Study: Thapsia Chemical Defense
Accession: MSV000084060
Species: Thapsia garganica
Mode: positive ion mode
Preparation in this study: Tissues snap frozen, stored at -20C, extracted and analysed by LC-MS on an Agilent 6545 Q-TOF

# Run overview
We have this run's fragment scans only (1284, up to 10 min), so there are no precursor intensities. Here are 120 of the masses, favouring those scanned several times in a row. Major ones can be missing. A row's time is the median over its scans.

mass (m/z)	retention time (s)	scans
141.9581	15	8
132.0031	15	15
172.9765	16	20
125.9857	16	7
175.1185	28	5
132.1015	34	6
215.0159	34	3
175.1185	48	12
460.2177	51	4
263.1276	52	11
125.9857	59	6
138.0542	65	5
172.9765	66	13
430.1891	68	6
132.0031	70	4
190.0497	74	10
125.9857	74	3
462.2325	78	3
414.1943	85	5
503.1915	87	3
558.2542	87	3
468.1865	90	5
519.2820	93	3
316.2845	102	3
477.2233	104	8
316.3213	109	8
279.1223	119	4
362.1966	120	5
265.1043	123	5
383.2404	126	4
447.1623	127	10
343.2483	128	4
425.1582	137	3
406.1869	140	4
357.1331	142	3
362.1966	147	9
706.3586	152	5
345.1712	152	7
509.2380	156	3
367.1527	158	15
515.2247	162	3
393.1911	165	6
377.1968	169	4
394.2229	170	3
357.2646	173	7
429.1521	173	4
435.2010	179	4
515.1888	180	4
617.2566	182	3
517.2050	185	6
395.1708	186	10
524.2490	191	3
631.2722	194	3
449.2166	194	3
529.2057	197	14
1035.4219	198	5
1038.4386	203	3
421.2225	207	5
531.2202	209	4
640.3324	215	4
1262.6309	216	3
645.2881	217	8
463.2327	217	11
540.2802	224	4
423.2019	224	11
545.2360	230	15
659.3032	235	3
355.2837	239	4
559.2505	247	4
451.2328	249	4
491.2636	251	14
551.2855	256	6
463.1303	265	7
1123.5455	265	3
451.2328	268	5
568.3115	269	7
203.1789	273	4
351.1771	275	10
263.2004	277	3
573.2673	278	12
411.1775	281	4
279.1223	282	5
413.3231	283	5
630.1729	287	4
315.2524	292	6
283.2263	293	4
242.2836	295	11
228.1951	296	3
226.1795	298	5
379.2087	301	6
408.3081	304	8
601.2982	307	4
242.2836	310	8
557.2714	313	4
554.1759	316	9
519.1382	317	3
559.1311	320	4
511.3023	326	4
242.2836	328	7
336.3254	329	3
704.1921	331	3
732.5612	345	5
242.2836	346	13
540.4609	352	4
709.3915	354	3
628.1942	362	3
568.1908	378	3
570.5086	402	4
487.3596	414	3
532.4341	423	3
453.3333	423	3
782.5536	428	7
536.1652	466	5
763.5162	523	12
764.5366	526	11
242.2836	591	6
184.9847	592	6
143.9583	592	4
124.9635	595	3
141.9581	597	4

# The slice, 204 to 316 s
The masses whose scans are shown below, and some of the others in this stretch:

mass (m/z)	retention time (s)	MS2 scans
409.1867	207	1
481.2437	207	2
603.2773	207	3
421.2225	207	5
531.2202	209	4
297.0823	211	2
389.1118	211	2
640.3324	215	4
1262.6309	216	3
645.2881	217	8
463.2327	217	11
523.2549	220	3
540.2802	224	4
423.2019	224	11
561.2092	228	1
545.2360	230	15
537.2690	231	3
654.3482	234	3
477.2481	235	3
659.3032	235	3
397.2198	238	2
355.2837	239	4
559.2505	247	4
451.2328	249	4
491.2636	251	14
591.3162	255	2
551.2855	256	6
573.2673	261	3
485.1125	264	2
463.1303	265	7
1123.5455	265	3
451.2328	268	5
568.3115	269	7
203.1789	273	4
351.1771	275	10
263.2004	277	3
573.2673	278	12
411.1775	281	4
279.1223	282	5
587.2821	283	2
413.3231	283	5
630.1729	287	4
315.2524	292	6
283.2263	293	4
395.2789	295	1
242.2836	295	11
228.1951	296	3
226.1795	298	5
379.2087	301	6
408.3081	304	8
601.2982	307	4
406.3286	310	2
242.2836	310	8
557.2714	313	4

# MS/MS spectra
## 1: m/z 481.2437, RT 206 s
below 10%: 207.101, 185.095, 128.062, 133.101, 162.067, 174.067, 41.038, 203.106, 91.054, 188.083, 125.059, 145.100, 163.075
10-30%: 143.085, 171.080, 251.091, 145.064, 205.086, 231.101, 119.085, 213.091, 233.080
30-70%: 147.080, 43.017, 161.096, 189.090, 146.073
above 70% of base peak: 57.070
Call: Best ion formula, uncertain: C25H37O9+.
Assigned peaks:
- 251.091 = C13H15O5+
- 233.080 = C13H13O4+
- 231.101 = C14H15O3+
- 213.091 = C14H13O2+
- 207.101 = C12H15O3+
- 205.086 = C12H13O3+
- 203.106 = C13H15O2+
- 189.090 = C12H13O2+
- 185.095 = C13H13O+
- 171.080 = C12H11O+
- 163.075 = C10H11O2+
- 161.096 = C11H13O+
- 147.080 = C10H11O+
- 146.073 = C10H10O+•
- 145.100 = C11H13+
- 145.064 = C10H9O+
- 143.085 = C11H11+
- 133.101 = C10H13+
- 125.059 = C7H9O2+
- 119.085 = C9H11+
- 91.054 = C7H7+
- 57.070 = C4H9+
- 43.017 = C2H3O+
- 41.038 = C3H5+

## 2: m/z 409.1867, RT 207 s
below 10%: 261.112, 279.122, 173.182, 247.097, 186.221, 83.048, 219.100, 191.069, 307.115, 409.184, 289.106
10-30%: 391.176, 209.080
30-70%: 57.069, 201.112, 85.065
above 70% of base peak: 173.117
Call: Best ion formula, uncertain: C21H29O8+.
Assigned peaks:
- 409.184 = precursor
- 391.176 = C21H27O7+ loss of H2O
- 279.122 = C15H19O5+
- 261.112 = C15H17O4+
- 247.097 = C14H15O4+
- 209.080 = C11H13O4+
- 201.112 = C10H17O4+
- 173.117 = C9H17O3+
- 85.065 = C5H9O+
- 57.069 = C4H9+

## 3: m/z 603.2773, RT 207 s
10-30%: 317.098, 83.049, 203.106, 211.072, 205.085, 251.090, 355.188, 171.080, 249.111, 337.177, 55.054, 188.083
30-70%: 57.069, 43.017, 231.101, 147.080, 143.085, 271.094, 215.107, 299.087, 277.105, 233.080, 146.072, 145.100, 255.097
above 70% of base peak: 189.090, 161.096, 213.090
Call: C30H44NaO11+; most likely C30H44O11 as [M+Na]+. No structure assigned.
Assigned peaks:
- 317.098 = C15H18NaO6+
- 299.087 = C15H16NaO5+
- 271.094 = C14H16NaO4+
- 255.097 = C14H16NaO3+
- 249.111 = C14H17O4+
- 233.080 = C13H13O4+
- 231.101 = C14H15O3+
- 215.107 = C14H15O2+
- 213.090 = C14H13O2+
- 211.072 = C12H12NaO2+
- 205.085 = C12H13O3+
- 203.106 = C13H15O2+
- 189.090 = C12H13O2+
- 188.083 = C12H12O2+•
- 171.080 = C12H11O+
- 161.096 = C11H13O+
- 147.080 = C10H11O+
- 146.072 = C10H10O+•
- 145.100 = C11H13+
- 143.085 = C11H11+
- 83.049 = C5H7O+
- 57.069 = C4H9+
- 55.054 = C4H7+
- 43.017 = C2H3O+
Candidates for C30H44O11 [M+Na]+, with the chance of each:
- 43% CC=C(C)C(=O)OC1C(C)=C2C(C1OC(=O)CCCCCCC)C(C)(OC(C)=O)CC(O)C1(O)C2OC(=O)C1(C)O
- 8% CC=C(C)C(=O)OC1C(C)=C2C(C1OC(=O)CCCCCCC)C(C)(OC(C)=O)CC1OC(=O)C(C)(O)C1(O)C2O
- 49% something else

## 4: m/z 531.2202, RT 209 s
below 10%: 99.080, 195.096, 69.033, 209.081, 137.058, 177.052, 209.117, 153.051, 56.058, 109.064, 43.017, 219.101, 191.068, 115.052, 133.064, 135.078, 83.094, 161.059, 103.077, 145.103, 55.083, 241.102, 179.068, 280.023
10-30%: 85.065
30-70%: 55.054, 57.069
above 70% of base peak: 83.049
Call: [M+Na]+ of C26H36O10; a weak lead is CC=C(C)C(=O)OC(c1cc(OC)c2c(c1)OCO2)C(C)OC(=O)C(C)(O)C(C)OC(=O)CC(C)C or something close to it.
Assigned peaks:
- 209.081 = C11H13O4+
- 177.052 = C8H10NaO3+
- 137.058 = C8H9O2+
- 99.080 = C6H11O+
- 85.065 = C5H9O+
- 83.049 = C5H7O+
- 69.033 = C4H5O+
- 57.069 = C4H9+
- 55.054 = C4H7+
Candidates for C26H36O10 [M+Na]+, with the chance of each:
- 34% CC=C(C)C(=O)OC(c1cc(OC)c2c(c1)OCO2)C(C)OC(=O)C(C)(O)C(C)OC(=O)CC(C)C
- 15% CC=C(C)C(=O)OC(c1cc(OC)c2c(c1)OCO2)C(C)OC(=O)C(C)(O)C(C)OC(=O)C(C)CC
- 5% COc1cc(C(OC(=O)C=C(C)C)C(C)OC(=O)C(C)(O)C(C)OC(=O)CC(C)C)cc2c1OCO2
- 46% something else

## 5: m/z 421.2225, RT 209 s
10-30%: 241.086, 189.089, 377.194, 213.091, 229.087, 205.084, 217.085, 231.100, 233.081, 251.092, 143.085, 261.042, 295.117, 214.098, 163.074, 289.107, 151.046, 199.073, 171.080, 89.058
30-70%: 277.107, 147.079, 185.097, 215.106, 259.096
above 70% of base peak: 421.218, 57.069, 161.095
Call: C23H33O7+; most likely C23H32O7 as [M+H]+. No structure assigned.
Assigned peaks:
- 421.218 = precursor
- 377.194 = C21H29O6+ loss of C2H4O
- 295.117 = C15H19O6+
- 289.107 = C16H17O5+
- 277.107 = C15H17O5+
- 259.096 = C15H15O4+
- 251.092 = C13H15O5+
- 233.081 = C13H13O4+
- 231.100 = C14H15O3+
- 217.085 = C13H13O3+
- 215.106 = C14H15O2+
- 214.098 = C14H14O2+•
- 213.091 = C14H13O2+
- 205.084 = C12H13O3+
- 189.089 = C12H13O2+
- 185.097 = C13H13O+
- 171.080 = C12H11O+
- 163.074 = C10H11O2+
- 161.095 = C11H13O+
- 143.085 = C11H11+
- 89.058 = C4H9O2+
- 57.069 = C4H9+

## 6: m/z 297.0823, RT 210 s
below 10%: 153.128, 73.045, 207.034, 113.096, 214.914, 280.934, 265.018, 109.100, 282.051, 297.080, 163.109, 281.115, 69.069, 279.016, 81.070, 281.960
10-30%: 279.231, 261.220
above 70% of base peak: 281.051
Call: Reads as siloxane background ion. A better scan would help confirm this.

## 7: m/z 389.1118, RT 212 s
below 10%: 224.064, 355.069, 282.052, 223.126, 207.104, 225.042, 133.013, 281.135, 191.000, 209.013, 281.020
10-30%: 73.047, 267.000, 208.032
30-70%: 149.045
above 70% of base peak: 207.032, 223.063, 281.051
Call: Reads as siloxane background ion.

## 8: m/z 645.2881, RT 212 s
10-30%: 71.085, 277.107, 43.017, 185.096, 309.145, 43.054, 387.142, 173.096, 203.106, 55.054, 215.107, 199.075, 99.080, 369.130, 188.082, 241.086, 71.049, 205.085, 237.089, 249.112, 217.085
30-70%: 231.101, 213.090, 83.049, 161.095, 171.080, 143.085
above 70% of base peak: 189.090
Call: [M+Na]+ of C32H46O12; a weak lead is thapsigargicin, CC=C(C)C(=O)OC1C(C)=C2C(C1OC(=O)CCCCC)C(C)(OC(C)=O)CC(OC(=O)CCC)C1(O)C2OC(=O)C1(C)O or something close to it. Another ion of the same compound would help confirm this.
Assigned peaks:
- 309.145 = C18H22NaO3+
- 277.107 = C15H17O5+
- 249.112 = C14H17O4+
- 241.086 = C15H13O3+
- 237.089 = C14H14NaO2+
- 231.101 = C14H15O3+
- 217.085 = C13H13O3+
- 215.107 = C14H15O2+
- 213.090 = C14H13O2+
- 205.085 = C12H13O3+
- 203.106 = C13H15O2+
- 199.075 = C13H11O2+
- 189.090 = C12H13O2+
- 188.082 = C12H12O2+•
- 185.096 = C13H13O+
- 173.096 = C12H13O+
- 171.080 = C12H11O+
- 161.095 = C11H13O+
- 143.085 = C11H11+
- 99.080 = C6H11O+
- 83.049 = C5H7O+
- 71.085 = C5H11+
- 71.049 = C4H7O+
- 55.054 = C4H7+
- 43.054 = C3H7+
- 43.017 = C2H3O+

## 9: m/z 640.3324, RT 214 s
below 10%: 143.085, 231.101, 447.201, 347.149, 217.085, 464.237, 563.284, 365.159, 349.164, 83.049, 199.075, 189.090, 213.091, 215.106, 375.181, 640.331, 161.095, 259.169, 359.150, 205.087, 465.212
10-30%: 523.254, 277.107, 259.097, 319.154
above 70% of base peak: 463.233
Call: Appears at about the same time as scan 8, and together they fit one molecule, C32H46O12, as [M+Na]+ there and [M+NH4]+ here. So this ion is probably C32H50NO12+.
Assigned peaks:
- 640.331 = precursor
- 563.284 = C30H43O10+ loss of C2H7NO2
- 523.254 = C27H39O10+
- 463.233 = C25H35O8+
- 447.201 = C24H31O8+
- 365.159 = C19H25O7+
- 349.164 = C19H25O6+
- 347.149 = C19H23O6+
- 319.154 = C18H23O5+
- 277.107 = C15H17O5+
- 259.097 = C15H15O4+
- 231.101 = C14H15O3+
- 217.085 = C13H13O3+
- 199.075 = C13H11O2+
- 143.085 = C11H11+
- 83.049 = C5H7O+
Candidates for C32H46O12 [M+NH4]+, with the chance of each:
- 49% thapsigargicin, CC=C(C)C(=O)OC1C(C)=C2C(C1OC(=O)CCCCC)C(C)(OC(C)=O)CC(OC(=O)CCC)C1(O)C2OC(=O)C1(C)O
- 51% something else

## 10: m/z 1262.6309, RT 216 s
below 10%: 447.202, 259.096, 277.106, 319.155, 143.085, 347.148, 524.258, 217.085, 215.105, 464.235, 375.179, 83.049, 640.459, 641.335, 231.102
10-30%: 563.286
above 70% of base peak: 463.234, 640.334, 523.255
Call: Elutes with scan 8, and together they fit one molecule, C32H46O12, as [M+Na]+ there and [2M+NH4]+ here. That would make the ion C64H96NO24+.

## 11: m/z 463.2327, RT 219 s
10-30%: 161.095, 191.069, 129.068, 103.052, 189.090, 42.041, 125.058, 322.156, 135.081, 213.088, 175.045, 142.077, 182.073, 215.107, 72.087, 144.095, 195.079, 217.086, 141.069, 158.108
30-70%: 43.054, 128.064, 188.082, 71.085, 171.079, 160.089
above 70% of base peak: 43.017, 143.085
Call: Best ion formula, uncertain: C25H35O8+. A better scan would help confirm this.
Assigned peaks:
- 217.086 = C13H13O3+
- 215.107 = C14H15O2+
- 195.079 = C14H11O+
- 191.069 = C11H11O3+
- 189.090 = C12H13O2+
- 188.082 = C12H12O2+•
- 182.073 = C13H10O+•
- 171.079 = C12H11O+
- 161.095 = C11H13O+
- 158.108 = C12H14+•
- 143.085 = C11H11+
- 142.077 = C11H10+•
- 141.069 = C11H9+
- 135.081 = C9H11O+
- 71.085 = C5H11+
- 43.054 = C3H7+
- 43.017 = C2H3O+

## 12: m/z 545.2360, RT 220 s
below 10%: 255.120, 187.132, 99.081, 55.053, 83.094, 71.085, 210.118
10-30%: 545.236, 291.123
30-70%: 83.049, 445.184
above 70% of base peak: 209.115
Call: Likely Neohelmanthicin C, CC=C(C)C(=O)OC(c1cc(OC)c2c(c1)OCO2)C(C)OC(=O)C(C)(O)C(C)OC(=O)CCCCC (C27H38O10, [M+Na]+). Class: Benzodioxoles.
Assigned peaks:
- 545.236 = precursor
- 291.123 = C16H19O5+ (*C(C)C(OC(=O)C(C)=CC)c1cc(OC)c2c(c1)OCO2)
- 255.120 = C11H20NaO5+
- 209.115 = C10H18NaO3+
- 187.132 = C10H19O3+ (*C(C)(O)C(C)OC(=O)CCCCC)
- 99.081 = C6H11O+ (*C(=O)CCCCC)
- 83.049 = C5H7O+ (*C(=O)C(C)=CC)
- 55.053 = C4H7+
Candidates for C27H38O10 [M+Na]+, with the chance of each:
- 73% Neohelmanthicin C, CC=C(C)C(=O)OC(c1cc(OC)c2c(c1)OCO2)C(C)OC(=O)C(C)(O)C(C)OC(=O)CCCCC
- 27% something else

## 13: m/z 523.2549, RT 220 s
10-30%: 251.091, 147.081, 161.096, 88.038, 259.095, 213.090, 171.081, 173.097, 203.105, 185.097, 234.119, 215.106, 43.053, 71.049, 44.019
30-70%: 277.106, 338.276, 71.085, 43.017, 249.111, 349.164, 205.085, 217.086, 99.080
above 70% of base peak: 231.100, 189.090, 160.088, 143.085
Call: Best ion formula, uncertain: C27H39O10+.
Assigned peaks:
- 349.164 = C19H25O6+
- 277.106 = C15H17O5+
- 259.095 = C15H15O4+
- 251.091 = C13H15O5+
- 249.111 = C14H17O4+
- 231.100 = C14H15O3+
- 217.086 = C13H13O3+
- 215.106 = C14H15O2+
- 213.090 = C14H13O2+
- 205.085 = C12H13O3+
- 203.105 = C13H15O2+
- 189.090 = C12H13O2+
- 173.097 = C12H13O+
- 171.081 = C12H11O+
- 161.096 = C11H13O+
- 160.088 = C11H12O+•
- 143.085 = C11H11+
- 99.080 = C6H11O+
- 71.085 = C5H11+
- 71.049 = C4H7O+
- 43.053 = C3H7+
- 43.017 = C2H3O+

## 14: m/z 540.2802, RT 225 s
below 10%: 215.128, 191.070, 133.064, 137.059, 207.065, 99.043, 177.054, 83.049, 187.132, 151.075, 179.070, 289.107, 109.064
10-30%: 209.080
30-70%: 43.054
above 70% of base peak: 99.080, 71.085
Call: [M+NH4]+ of C27H38O10; a weak lead is Neohelmanthicin C, CC=C(C)C(=O)OC(c1cc(OC)c2c(c1)OCO2)C(C)OC(=O)C(C)(O)C(C)OC(=O)CCCCC or something close to it.
Assigned peaks:
- 215.128 = C11H19O4+
- 209.080 = C11H13O4+
- 191.070 = C11H11O3+
- 99.080 = C6H11O+
- 71.085 = C5H11+
- 43.054 = C3H7+
Candidates for C27H38O10 [M+NH4]+, with the chance of each:
- 33% Neohelmanthicin C, CC=C(C)C(=O)OC(c1cc(OC)c2c(c1)OCO2)C(C)OC(=O)C(C)(O)C(C)OC(=O)CCCCC
- 67% something else

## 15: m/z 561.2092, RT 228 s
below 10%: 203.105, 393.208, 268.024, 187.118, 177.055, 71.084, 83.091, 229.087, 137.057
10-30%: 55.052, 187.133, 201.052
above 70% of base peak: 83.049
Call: Elutes with scan 12, and the two masses fit one molecule, C27H38O10, as [M+Na]+ there and [M+K]+ here. Tentatively Neohelmanthicin C, CC=C(C)C(=O)OC(c1cc(OC)c2c(c1)OCO2)C(C)OC(=O)C(C)(O)C(C)OC(=O)CCCCC (C27H38O10, [M+K]+). Class: Benzodioxoles. Another ion of the same compound would help confirm this.
Assigned peaks:
- 393.208 = C18H33O9+
- 203.105 = C13H15O2+
- 201.052 = C7H14KO4+
- 187.133 = C10H19O3+
- 177.055 = C10H9O3+
- 83.049 = C5H7O+
- 71.084 = C5H11+

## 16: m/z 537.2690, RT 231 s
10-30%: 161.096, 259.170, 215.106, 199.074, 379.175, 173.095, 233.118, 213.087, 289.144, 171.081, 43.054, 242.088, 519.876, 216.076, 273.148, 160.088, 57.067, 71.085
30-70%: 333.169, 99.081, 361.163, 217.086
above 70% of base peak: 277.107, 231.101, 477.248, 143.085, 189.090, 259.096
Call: C28H41O10+; most likely C28H40O10 as [M+H]+. No structure assigned.
Assigned peaks:
- 477.248 = C26H37O8+ loss of C2H4O2
- 379.175 = C20H27O7+
- 361.163 = C20H25O6+
- 333.169 = C19H25O5+
- 289.144 = C17H21O4+
- 277.107 = C15H17O5+
- 273.148 = C17H21O3+
- 259.170 = C17H23O2+
- 259.096 = C15H15O4+
- 233.118 = C14H17O3+
- 231.101 = C14H15O3+
- 217.086 = C13H13O3+
- 216.076 = C13H12O3+•
- 215.106 = C14H15O2+
- 199.074 = C13H11O2+
- 189.090 = C12H13O2+
- 173.095 = C12H13O+
- 171.081 = C12H11O+
- 161.096 = C11H13O+
- 160.088 = C11H12O+•
- 143.085 = C11H11+
- 99.081 = C6H11O+
- 71.085 = C5H11+
- 43.054 = C3H7+

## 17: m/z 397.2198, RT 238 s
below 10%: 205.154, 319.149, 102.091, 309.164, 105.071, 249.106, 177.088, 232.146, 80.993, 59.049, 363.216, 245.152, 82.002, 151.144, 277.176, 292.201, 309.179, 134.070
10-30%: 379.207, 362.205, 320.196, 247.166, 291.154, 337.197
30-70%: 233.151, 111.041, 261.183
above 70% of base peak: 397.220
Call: Precursor loses H2O to 379.207, C2H4O2 to 337.197. Low-mass fragments fit 105.071 C8H9+, 59.049 C3H7O+.

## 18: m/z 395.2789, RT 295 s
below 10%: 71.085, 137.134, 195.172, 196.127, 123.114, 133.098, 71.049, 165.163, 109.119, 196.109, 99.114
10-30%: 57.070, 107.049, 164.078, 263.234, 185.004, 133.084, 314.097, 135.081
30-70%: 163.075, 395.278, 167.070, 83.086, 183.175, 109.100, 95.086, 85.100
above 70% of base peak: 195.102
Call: Best ion formula, uncertain: C23H39O5+.
Assigned peaks:
- 395.278 = precursor
- 195.102 = C11H15O3+
- 183.175 = C12H23O+
- 167.070 = C9H11O3+
- 165.163 = C12H21+
- 163.075 = C10H11O2+
- 109.100 = C8H13+
- 107.049 = C7H7O+
- 95.086 = C7H11+
- 83.086 = C6H11+
- 71.085 = C5H11+
- 71.049 = C4H7O+
- 57.070 = C4H9+

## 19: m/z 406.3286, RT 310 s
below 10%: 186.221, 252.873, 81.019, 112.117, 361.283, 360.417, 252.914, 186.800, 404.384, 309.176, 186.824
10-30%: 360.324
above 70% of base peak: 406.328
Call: Precursor loses CH2O2 to 360.324. Formula candidates: C25H44NO3+ 0.49.

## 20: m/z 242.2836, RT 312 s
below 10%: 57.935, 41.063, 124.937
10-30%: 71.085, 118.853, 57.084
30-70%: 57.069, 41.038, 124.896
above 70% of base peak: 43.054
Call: Composition C16H36N+; not identified further.
Assigned peaks:
- 71.085 = C5H11+
- 57.069 = C4H9+
- 43.054 = C3H7+
- 41.038 = C3H5+

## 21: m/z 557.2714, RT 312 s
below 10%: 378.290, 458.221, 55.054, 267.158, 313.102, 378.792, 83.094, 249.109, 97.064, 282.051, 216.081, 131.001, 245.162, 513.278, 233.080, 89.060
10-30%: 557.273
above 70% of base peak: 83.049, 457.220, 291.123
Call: C29H42NaO9+; most likely C29H42O9 as [M+Na]+. No structure assigned.
Assigned peaks:
- 557.273 = precursor
- 291.123 = C16H19O5+
- 267.158 = C15H23O4+
- 83.049 = C5H7O+
- 55.054 = C4H7+

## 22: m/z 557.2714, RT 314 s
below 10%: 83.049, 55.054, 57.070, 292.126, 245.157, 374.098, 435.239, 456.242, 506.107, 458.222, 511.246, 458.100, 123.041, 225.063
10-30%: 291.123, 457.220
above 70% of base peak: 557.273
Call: C29H42NaO9+; most likely C29H42O9 as [M+Na]+. No structure assigned.
Assigned peaks:
- 557.273 = precursor
- 435.239 = C24H35O7+
- 291.123 = C16H19O5+
- 83.049 = C5H7O+
- 57.070 = C4H9+
- 55.054 = C4H7+

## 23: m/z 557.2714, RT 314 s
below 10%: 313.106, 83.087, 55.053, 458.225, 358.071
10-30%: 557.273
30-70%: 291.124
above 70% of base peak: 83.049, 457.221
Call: C29H42NaO9+; most likely C29H42O9 as [M+Na]+. No structure assigned.
Assigned peaks:
- 557.273 = precursor
- 313.106 = C18H17O5+
- 291.124 = C16H19O5+
- 83.049 = C5H7O+
- 55.053 = C4H7+

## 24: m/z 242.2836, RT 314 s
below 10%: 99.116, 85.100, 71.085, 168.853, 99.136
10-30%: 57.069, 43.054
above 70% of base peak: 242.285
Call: Composition C16H36N+; not identified further.
Assigned peaks:
- 242.285 = precursor
- 99.116 = C7H15+
- 85.100 = C6H13+
- 71.085 = C5H11+
- 57.069 = C4H9+
- 43.054 = C3H7+

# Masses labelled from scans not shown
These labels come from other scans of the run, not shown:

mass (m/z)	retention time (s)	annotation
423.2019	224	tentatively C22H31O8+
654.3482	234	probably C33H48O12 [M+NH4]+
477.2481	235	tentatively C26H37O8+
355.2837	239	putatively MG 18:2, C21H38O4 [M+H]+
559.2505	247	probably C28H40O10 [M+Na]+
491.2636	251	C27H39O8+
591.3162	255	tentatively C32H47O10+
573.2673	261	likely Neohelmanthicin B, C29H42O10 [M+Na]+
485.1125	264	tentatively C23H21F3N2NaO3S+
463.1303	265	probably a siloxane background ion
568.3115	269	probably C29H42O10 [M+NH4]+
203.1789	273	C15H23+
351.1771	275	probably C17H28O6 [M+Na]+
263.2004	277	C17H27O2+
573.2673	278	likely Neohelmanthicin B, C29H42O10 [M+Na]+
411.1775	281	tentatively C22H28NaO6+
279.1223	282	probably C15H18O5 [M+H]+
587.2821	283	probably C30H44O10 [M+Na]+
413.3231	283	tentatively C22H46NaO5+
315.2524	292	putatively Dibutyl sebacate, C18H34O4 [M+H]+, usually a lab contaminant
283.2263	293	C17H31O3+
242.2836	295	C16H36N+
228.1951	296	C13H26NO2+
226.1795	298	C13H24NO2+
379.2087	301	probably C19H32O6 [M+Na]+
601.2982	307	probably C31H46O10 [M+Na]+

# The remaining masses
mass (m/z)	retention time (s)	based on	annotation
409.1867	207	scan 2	tentatively C21H29O8+
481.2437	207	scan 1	tentatively C25H37O9+
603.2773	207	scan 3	probably C30H44O11 [M+Na]+
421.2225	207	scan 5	probably C23H32O7 [M+H]+
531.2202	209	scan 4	tentatively CC=C(C)C(=O)OC(c1cc(OC)c2c(c1)OCO2)C(C)OC(=O)C(C)(O)C(C)OC(=O)CC(C)C or an isomer, C26H36O10 [M+Na]+
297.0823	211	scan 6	probably a siloxane background ion
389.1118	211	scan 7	probably a siloxane background ion
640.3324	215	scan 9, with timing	probably [M+NH4]+ of the molecule that gives 645.2881 (tentatively thapsigargicin or an isomer)
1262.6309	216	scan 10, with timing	probably [2M+NH4]+ of the molecule that gives 645.2881 (tentatively thapsigargicin or an isomer)
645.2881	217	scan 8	tentatively thapsigargicin or an isomer, C32H46O12 [M+Na]+
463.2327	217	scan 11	tentatively C25H35O8+
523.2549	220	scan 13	tentatively C27H39O10+
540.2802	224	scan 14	tentatively Neohelmanthicin C or an isomer, C27H38O10 [M+NH4]+
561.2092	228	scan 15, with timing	probably [M+K]+ of the molecule that gives 545.2360 (likely Neohelmanthicin C)
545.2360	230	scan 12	likely Neohelmanthicin C, C27H38O10 [M+Na]+
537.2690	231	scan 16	probably C28H40O10 [M+H]+
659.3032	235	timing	probably [M+Na]+ of the molecule that gives 654.3482 (C33H48O12)
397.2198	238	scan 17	unassigned
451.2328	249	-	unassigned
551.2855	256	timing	probably [M+H]+ of the molecule that gives 573.2673 (likely Neohelmanthicin B)
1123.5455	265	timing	probably [2M+Na]+ of the molecule that gives 573.2673 (likely Neohelmanthicin B)
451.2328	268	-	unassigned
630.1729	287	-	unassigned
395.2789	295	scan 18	tentatively C23H39O5+
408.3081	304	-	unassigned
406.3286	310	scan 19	unassigned
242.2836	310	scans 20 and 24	C16H36N+
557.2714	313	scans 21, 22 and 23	probably C29H42O9 [M+Na]+

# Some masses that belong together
- At 217 s, 3 masses probably come from one molecule, tentatively thapsigargicin or an isomer (C32H46O12): 645.2881 [M+Na]+, 640.3324 [M+NH4]+ and 1262.6309 [2M+NH4]+.
- At 230 s, 2 masses probably come from one molecule, likely Neohelmanthicin C (C27H38O10): 545.2360 [M+Na]+ and 561.2092 [M+K]+.
- At 234 s, 2 masses probably come from one molecule, C33H48O12: 654.3482 [M+NH4]+ and 659.3032 [M+Na]+.
- At 261 s, 3 masses probably come from one molecule, likely Neohelmanthicin B (C29H42O10): 573.2673 [M+Na]+, 551.2855 [M+H]+ and 1123.5455 [2M+Na]+.